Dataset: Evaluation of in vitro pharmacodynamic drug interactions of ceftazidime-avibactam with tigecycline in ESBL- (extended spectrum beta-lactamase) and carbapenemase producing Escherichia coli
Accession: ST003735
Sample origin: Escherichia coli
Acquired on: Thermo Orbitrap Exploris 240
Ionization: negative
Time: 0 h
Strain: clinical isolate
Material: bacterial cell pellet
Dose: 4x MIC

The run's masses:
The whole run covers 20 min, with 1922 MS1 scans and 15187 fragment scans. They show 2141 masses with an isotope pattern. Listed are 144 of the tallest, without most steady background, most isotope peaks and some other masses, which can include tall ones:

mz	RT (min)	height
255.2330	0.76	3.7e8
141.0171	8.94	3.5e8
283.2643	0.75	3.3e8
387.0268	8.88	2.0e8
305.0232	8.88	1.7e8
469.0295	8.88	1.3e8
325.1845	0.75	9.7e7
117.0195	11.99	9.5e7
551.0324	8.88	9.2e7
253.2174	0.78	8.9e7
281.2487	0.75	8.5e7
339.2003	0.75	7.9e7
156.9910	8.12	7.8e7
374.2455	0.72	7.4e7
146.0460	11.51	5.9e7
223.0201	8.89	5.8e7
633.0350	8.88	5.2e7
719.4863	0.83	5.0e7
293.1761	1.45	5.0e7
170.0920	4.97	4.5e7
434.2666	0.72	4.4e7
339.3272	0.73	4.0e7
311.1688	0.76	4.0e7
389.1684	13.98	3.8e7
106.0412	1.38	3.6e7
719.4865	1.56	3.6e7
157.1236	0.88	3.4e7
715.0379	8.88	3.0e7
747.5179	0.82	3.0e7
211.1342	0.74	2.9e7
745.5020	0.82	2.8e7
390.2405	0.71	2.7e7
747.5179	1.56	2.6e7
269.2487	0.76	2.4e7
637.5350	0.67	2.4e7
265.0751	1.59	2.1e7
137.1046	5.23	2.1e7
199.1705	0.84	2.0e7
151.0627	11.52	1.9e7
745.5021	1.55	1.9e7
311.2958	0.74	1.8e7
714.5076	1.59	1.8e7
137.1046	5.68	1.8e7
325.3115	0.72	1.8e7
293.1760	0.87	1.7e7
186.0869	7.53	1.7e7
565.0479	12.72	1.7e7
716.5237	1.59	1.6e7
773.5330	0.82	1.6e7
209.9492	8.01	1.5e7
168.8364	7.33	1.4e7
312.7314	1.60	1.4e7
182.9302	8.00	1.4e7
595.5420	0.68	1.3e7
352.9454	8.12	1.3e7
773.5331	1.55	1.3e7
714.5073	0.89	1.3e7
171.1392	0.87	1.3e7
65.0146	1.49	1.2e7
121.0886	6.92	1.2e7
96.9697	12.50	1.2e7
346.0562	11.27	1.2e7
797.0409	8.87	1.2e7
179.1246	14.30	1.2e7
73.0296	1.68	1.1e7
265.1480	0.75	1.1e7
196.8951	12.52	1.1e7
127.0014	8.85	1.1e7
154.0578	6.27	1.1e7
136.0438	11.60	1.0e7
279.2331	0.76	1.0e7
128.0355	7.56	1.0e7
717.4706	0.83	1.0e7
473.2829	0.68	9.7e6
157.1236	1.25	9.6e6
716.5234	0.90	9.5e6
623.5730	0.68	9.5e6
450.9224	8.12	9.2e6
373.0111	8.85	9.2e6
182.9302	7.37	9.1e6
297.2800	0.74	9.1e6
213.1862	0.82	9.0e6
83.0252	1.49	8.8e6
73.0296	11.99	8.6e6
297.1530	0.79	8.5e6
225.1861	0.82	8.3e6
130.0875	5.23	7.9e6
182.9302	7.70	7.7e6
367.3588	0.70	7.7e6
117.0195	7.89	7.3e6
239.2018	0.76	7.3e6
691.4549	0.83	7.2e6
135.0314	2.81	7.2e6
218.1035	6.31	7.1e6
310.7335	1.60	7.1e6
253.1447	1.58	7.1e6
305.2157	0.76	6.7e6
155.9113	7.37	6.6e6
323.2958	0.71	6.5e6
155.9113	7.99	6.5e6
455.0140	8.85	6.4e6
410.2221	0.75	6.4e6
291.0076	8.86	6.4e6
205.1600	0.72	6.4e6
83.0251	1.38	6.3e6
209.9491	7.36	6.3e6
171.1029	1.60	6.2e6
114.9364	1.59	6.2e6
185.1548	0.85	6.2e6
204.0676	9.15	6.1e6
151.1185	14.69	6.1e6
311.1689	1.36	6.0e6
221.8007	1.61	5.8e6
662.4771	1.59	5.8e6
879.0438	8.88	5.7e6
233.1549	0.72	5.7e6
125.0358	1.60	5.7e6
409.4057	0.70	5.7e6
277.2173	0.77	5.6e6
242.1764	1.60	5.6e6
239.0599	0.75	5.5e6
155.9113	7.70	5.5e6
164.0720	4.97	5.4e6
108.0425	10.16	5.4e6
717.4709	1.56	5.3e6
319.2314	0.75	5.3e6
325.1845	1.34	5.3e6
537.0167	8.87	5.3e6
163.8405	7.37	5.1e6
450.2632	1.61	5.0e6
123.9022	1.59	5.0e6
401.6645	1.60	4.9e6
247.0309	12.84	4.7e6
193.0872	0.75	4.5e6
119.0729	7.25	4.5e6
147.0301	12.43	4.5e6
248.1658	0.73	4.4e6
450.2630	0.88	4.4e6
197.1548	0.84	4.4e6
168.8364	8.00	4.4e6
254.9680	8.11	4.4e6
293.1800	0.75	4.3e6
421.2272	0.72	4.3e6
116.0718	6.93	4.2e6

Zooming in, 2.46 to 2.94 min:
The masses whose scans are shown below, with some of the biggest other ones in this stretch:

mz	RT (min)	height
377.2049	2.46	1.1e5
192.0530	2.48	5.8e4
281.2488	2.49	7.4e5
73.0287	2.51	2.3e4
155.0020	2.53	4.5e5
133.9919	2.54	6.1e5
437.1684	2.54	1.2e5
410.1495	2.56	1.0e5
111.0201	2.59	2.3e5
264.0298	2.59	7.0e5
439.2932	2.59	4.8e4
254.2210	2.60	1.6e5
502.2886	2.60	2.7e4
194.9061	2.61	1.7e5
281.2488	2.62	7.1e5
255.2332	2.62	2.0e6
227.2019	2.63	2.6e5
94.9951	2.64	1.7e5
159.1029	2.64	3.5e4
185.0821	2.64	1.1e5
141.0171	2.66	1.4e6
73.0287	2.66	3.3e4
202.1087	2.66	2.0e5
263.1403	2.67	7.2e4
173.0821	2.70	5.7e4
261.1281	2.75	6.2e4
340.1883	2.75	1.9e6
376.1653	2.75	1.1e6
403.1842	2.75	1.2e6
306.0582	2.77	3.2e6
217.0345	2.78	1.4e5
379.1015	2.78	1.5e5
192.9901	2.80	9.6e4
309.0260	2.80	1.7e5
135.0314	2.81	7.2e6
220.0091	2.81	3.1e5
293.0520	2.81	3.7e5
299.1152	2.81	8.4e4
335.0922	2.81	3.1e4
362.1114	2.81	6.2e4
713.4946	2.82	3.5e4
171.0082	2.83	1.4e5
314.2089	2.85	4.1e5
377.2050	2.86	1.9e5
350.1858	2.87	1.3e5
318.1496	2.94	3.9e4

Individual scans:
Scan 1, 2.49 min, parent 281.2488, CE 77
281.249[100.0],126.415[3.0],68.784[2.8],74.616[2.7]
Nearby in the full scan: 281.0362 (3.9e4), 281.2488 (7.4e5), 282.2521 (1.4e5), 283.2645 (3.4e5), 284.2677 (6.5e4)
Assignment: The ion is C18H33O2-. This scan alone may not settle the call.

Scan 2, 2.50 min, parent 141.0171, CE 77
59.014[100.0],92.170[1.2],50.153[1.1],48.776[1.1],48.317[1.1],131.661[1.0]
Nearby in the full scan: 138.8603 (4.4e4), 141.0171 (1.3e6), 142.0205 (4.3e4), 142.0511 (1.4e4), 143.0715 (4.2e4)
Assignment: Best ion formula, uncertain: C4H6NaO4-. Another ion of the same compound would help confirm this.
Peaks:
  m/z 59.014 C2H3O2-

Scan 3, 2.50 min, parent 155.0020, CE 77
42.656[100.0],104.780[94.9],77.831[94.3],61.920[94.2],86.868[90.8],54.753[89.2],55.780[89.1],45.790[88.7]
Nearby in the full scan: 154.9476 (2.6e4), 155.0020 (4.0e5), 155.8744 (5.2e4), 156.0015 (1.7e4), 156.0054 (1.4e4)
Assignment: Best ion formula, uncertain: C3H7O5S-. This scan alone may not settle the call. Some main peaks are unassigned, so the spectrum may be mixed.

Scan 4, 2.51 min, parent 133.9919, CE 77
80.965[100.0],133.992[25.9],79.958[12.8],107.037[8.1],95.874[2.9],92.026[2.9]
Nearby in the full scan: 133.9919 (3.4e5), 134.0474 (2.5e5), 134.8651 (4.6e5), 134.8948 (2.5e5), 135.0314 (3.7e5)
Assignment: [M-H]- of C3H5NO3S, probably 2-cyanoethanesulfonic acid, N#CCCS(=O)(=O)O.
Peaks:
  m/z 133.992 C3H4NO3S- (precursor)
  m/z 80.965 HO3S-
Possible structures for C3H5NO3S [M-H]- (probability):
  2-cyanoethanesulfonic acid, N#CCCS(=O)(=O)O, p=78%
  not listed, p=22%

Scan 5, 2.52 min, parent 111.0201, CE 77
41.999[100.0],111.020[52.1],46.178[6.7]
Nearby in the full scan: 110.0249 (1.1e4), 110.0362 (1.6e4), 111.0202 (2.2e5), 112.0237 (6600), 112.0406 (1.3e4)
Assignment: The ion is C4H3N2O2-. This scan alone may not settle the call.
Peaks:
  m/z 111.020 C4H3N2O2- (precursor)
  m/z 41.999 CNO-

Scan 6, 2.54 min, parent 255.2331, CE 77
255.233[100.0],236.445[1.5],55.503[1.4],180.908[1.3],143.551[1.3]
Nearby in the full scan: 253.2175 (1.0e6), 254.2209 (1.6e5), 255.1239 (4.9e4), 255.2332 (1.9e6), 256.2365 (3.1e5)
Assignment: The ion is C16H31O2-. This scan alone may not settle the call.

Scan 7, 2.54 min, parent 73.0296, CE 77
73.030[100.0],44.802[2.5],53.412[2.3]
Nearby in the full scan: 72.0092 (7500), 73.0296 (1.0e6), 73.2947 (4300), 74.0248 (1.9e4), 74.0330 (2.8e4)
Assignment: The ion is C3H5O2-. This scan alone may not settle the call.

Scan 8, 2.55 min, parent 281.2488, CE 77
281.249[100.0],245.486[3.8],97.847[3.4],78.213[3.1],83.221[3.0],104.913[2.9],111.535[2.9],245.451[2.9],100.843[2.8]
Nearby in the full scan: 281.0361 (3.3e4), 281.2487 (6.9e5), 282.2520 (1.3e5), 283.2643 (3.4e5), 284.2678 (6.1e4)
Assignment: The ion is C18H33O2-. This scan alone may not settle the call.

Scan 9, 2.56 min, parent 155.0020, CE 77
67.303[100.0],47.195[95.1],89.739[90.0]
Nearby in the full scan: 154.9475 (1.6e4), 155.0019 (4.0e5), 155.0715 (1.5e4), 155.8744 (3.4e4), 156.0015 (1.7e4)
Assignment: Best ion formula, uncertain: C3H7O5S-. This scan alone may not settle the call. Some main peaks are unassigned, so the spectrum may be mixed.

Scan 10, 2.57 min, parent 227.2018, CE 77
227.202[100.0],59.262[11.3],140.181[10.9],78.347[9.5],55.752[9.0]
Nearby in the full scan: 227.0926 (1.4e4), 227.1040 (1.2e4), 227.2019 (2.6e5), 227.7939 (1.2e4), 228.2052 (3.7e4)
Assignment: The ion is C14H27O2-. This scan alone may not settle the call.

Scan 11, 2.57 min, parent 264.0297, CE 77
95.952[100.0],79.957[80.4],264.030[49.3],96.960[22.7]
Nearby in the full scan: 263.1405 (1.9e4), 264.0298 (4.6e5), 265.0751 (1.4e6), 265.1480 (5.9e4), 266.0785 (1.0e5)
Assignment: [M-H]- of C7H11N3O6S, probably Avibactam, NC(=O)C1CCC2CN1C(=O)N2OS(=O)(=O)O. Class: Carboxylic acids and derivatives.
Peaks:
  m/z 264.030 C7H10N3O6S- (precursor)
  m/z 96.960 HO4S- hydrogen sulfate
Possible structures for C7H11N3O6S [M-H]- (probability):
  Avibactam, NC(=O)C1CCC2CN1C(=O)N2OS(=O)(=O)O, p=80%
  not listed, p=20%

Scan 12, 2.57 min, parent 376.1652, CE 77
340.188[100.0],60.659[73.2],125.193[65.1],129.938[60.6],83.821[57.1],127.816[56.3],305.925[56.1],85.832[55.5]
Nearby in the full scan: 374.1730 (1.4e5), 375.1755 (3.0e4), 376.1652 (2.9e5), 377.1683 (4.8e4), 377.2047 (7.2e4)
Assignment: The ion is C16H27ClN3O5-. Another ion of the same compound would help confirm this. Some main peaks are unassigned, so the spectrum may be mixed.

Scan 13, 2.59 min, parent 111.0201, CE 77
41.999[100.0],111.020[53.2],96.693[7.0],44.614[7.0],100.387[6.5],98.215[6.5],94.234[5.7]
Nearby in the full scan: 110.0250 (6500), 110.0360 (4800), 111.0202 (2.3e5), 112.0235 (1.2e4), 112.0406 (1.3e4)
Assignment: The ion is C4H3N2O2-. This scan alone may not settle the call.
Peaks:
  m/z 111.020 C4H3N2O2- (precursor)
  m/z 41.999 CNO-

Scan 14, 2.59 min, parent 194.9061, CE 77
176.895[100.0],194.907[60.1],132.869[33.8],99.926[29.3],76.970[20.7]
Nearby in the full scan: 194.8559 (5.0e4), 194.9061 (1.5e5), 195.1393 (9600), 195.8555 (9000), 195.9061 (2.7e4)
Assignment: Likely inorganic or metal-containing ion.

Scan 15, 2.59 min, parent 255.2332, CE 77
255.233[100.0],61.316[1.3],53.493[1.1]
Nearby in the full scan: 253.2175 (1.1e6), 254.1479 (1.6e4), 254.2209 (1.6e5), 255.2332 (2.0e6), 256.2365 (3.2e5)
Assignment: Best ion formula, uncertain: C16H31O2-. This scan alone may not settle the call.

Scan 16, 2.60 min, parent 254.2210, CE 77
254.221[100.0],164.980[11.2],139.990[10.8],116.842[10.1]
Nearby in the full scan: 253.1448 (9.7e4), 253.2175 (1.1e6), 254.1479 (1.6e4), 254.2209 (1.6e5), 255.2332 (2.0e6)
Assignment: The ion is C16H29O2-. What was isolated is the M+1 isotope of that ion.

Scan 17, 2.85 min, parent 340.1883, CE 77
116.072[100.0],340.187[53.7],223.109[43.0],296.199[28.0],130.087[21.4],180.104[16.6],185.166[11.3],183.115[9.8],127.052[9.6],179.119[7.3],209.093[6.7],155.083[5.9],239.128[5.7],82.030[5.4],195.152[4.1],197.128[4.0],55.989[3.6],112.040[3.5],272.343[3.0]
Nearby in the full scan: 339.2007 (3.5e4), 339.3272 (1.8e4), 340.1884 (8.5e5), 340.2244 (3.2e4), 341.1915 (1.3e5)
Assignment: This mass peaks at the same time as that of scan 12, and the two masses fit one molecule, C16H27N3O5, as [M+Cl]- there and [M-H]- here. That would make the ion C16H26N3O5-.
Peaks:
  m/z 340.187 C16H26N3O5- (precursor)
  m/z 296.199 C15H26N3O3-
  m/z 239.128 C13H19O4-
  m/z 223.109 C11H15N2O3-
  m/z 209.093 C10H13N2O3-
  m/z 185.166 C10H21N2O-
  m/z 183.115 C9H15N2O2-
  m/z 180.104 C10H14NO2-
  m/z 179.119 C10H15N2O-
  m/z 155.083 C7H11N2O2-
  m/z 130.087 C6H12NO2-
  m/z 127.052 C5H7N2O2-
  m/z 116.072 C5H10NO2-
  m/z 82.030 C4H4NO-

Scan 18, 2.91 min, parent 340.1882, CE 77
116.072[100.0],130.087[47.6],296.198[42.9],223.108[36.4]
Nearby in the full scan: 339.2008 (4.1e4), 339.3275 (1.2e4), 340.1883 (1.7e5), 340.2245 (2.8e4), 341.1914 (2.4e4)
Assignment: This mass peaks at the same time as that of scan 12, and together they fit one molecule, C16H27N3O5, as [M+Cl]- there and [M-H]- here. So this ion is probably C16H26N3O5-.
Peaks:
  m/z 296.198 C15H26N3O3-
  m/z 223.108 C11H15N2O3-
  m/z 130.087 C6H12NO2-
  m/z 116.072 C5H10NO2-

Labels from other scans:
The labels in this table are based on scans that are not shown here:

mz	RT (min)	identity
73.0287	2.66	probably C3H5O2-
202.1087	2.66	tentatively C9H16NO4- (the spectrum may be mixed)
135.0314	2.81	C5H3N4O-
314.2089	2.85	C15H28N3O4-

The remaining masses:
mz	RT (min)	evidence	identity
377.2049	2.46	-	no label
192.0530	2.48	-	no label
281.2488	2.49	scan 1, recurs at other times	probably C18H33O2- (perhaps background, or a peak's tail)
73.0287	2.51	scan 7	probably C3H5O2-
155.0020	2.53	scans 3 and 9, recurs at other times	tentatively C3H7O5S- (the spectrum may be mixed) (perhaps background, or a peak's tail)
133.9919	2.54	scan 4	likely 2-cyanoethanesulfonic acid, C3H5NO3S [M-H]-
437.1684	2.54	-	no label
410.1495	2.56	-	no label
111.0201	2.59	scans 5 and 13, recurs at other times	probably C4H3N2O2- (perhaps background, or a peak's tail)
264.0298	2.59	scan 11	likely Avibactam, C7H11N3O6S [M-H]-
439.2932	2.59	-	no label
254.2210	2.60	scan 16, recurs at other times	perhaps an isotope peak of C16H29O2- (perhaps background, or a peak's tail)
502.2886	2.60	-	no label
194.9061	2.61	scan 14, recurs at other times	probably an inorganic or metal-containing ion (perhaps background, or a peak's tail)
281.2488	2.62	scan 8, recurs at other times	probably C18H33O2- (perhaps background, or a peak's tail)
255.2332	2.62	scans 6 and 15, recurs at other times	probably C16H31O2- (perhaps background, or a peak's tail)
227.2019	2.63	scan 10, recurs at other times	probably C14H27O2- (perhaps background, or a peak's tail)
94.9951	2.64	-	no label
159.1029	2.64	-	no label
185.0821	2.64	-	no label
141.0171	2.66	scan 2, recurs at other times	tentatively C4H6NaO4- (perhaps background, or a peak's tail)
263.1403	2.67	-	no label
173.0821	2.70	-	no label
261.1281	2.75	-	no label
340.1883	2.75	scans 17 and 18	C16H26N3O5-, which with 376.1653 and 403.1842 fits [M-H]- of C16H27N3O5
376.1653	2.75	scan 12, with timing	probably [M+Cl]- of the molecule that gives 340.1883 (C16H27N3O5)
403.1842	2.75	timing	probably [M+NO3]- of the molecule that gives 340.1883 (C16H27N3O5)
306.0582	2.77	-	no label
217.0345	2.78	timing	probably [M-H+CH3COONa]- of the molecule that gives 135.0314 (C5H4N4O)
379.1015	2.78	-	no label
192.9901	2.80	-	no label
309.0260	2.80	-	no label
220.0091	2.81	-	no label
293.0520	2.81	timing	probably [2M+Na-2H]- of the molecule that gives 135.0314 (C5H4N4O)
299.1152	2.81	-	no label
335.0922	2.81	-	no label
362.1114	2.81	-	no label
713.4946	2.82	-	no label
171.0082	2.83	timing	probably [M+Cl]- of the molecule that gives 135.0314 (C5H4N4O)
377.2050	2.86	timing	probably [M+NO3]- of the molecule that gives 314.2089 (C15H29N3O4)
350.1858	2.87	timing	probably [M+Cl]- of the molecule that gives 314.2089 (C15H29N3O4)
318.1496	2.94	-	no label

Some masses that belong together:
- At 2.75 min, 3 masses probably come from one molecule, C16H27N3O5: 340.1883 [M-H]-, 376.1653 [M+Cl]- and 403.1842 [M+NO3]-.
- At 2.81 min, 4 masses probably come from one molecule, C5H4N4O: 135.0314 [M-H]-, 171.0082 [M+Cl]-, 217.0345 [M-H+CH3COONa]- and 293.0520 [2M+Na-2H]-.
- At 2.85 min, 3 masses probably come from one molecule, C15H29N3O4: 314.2089 [M-H]-, 350.1858 [M+Cl]- and 377.2050 [M+NO3]-.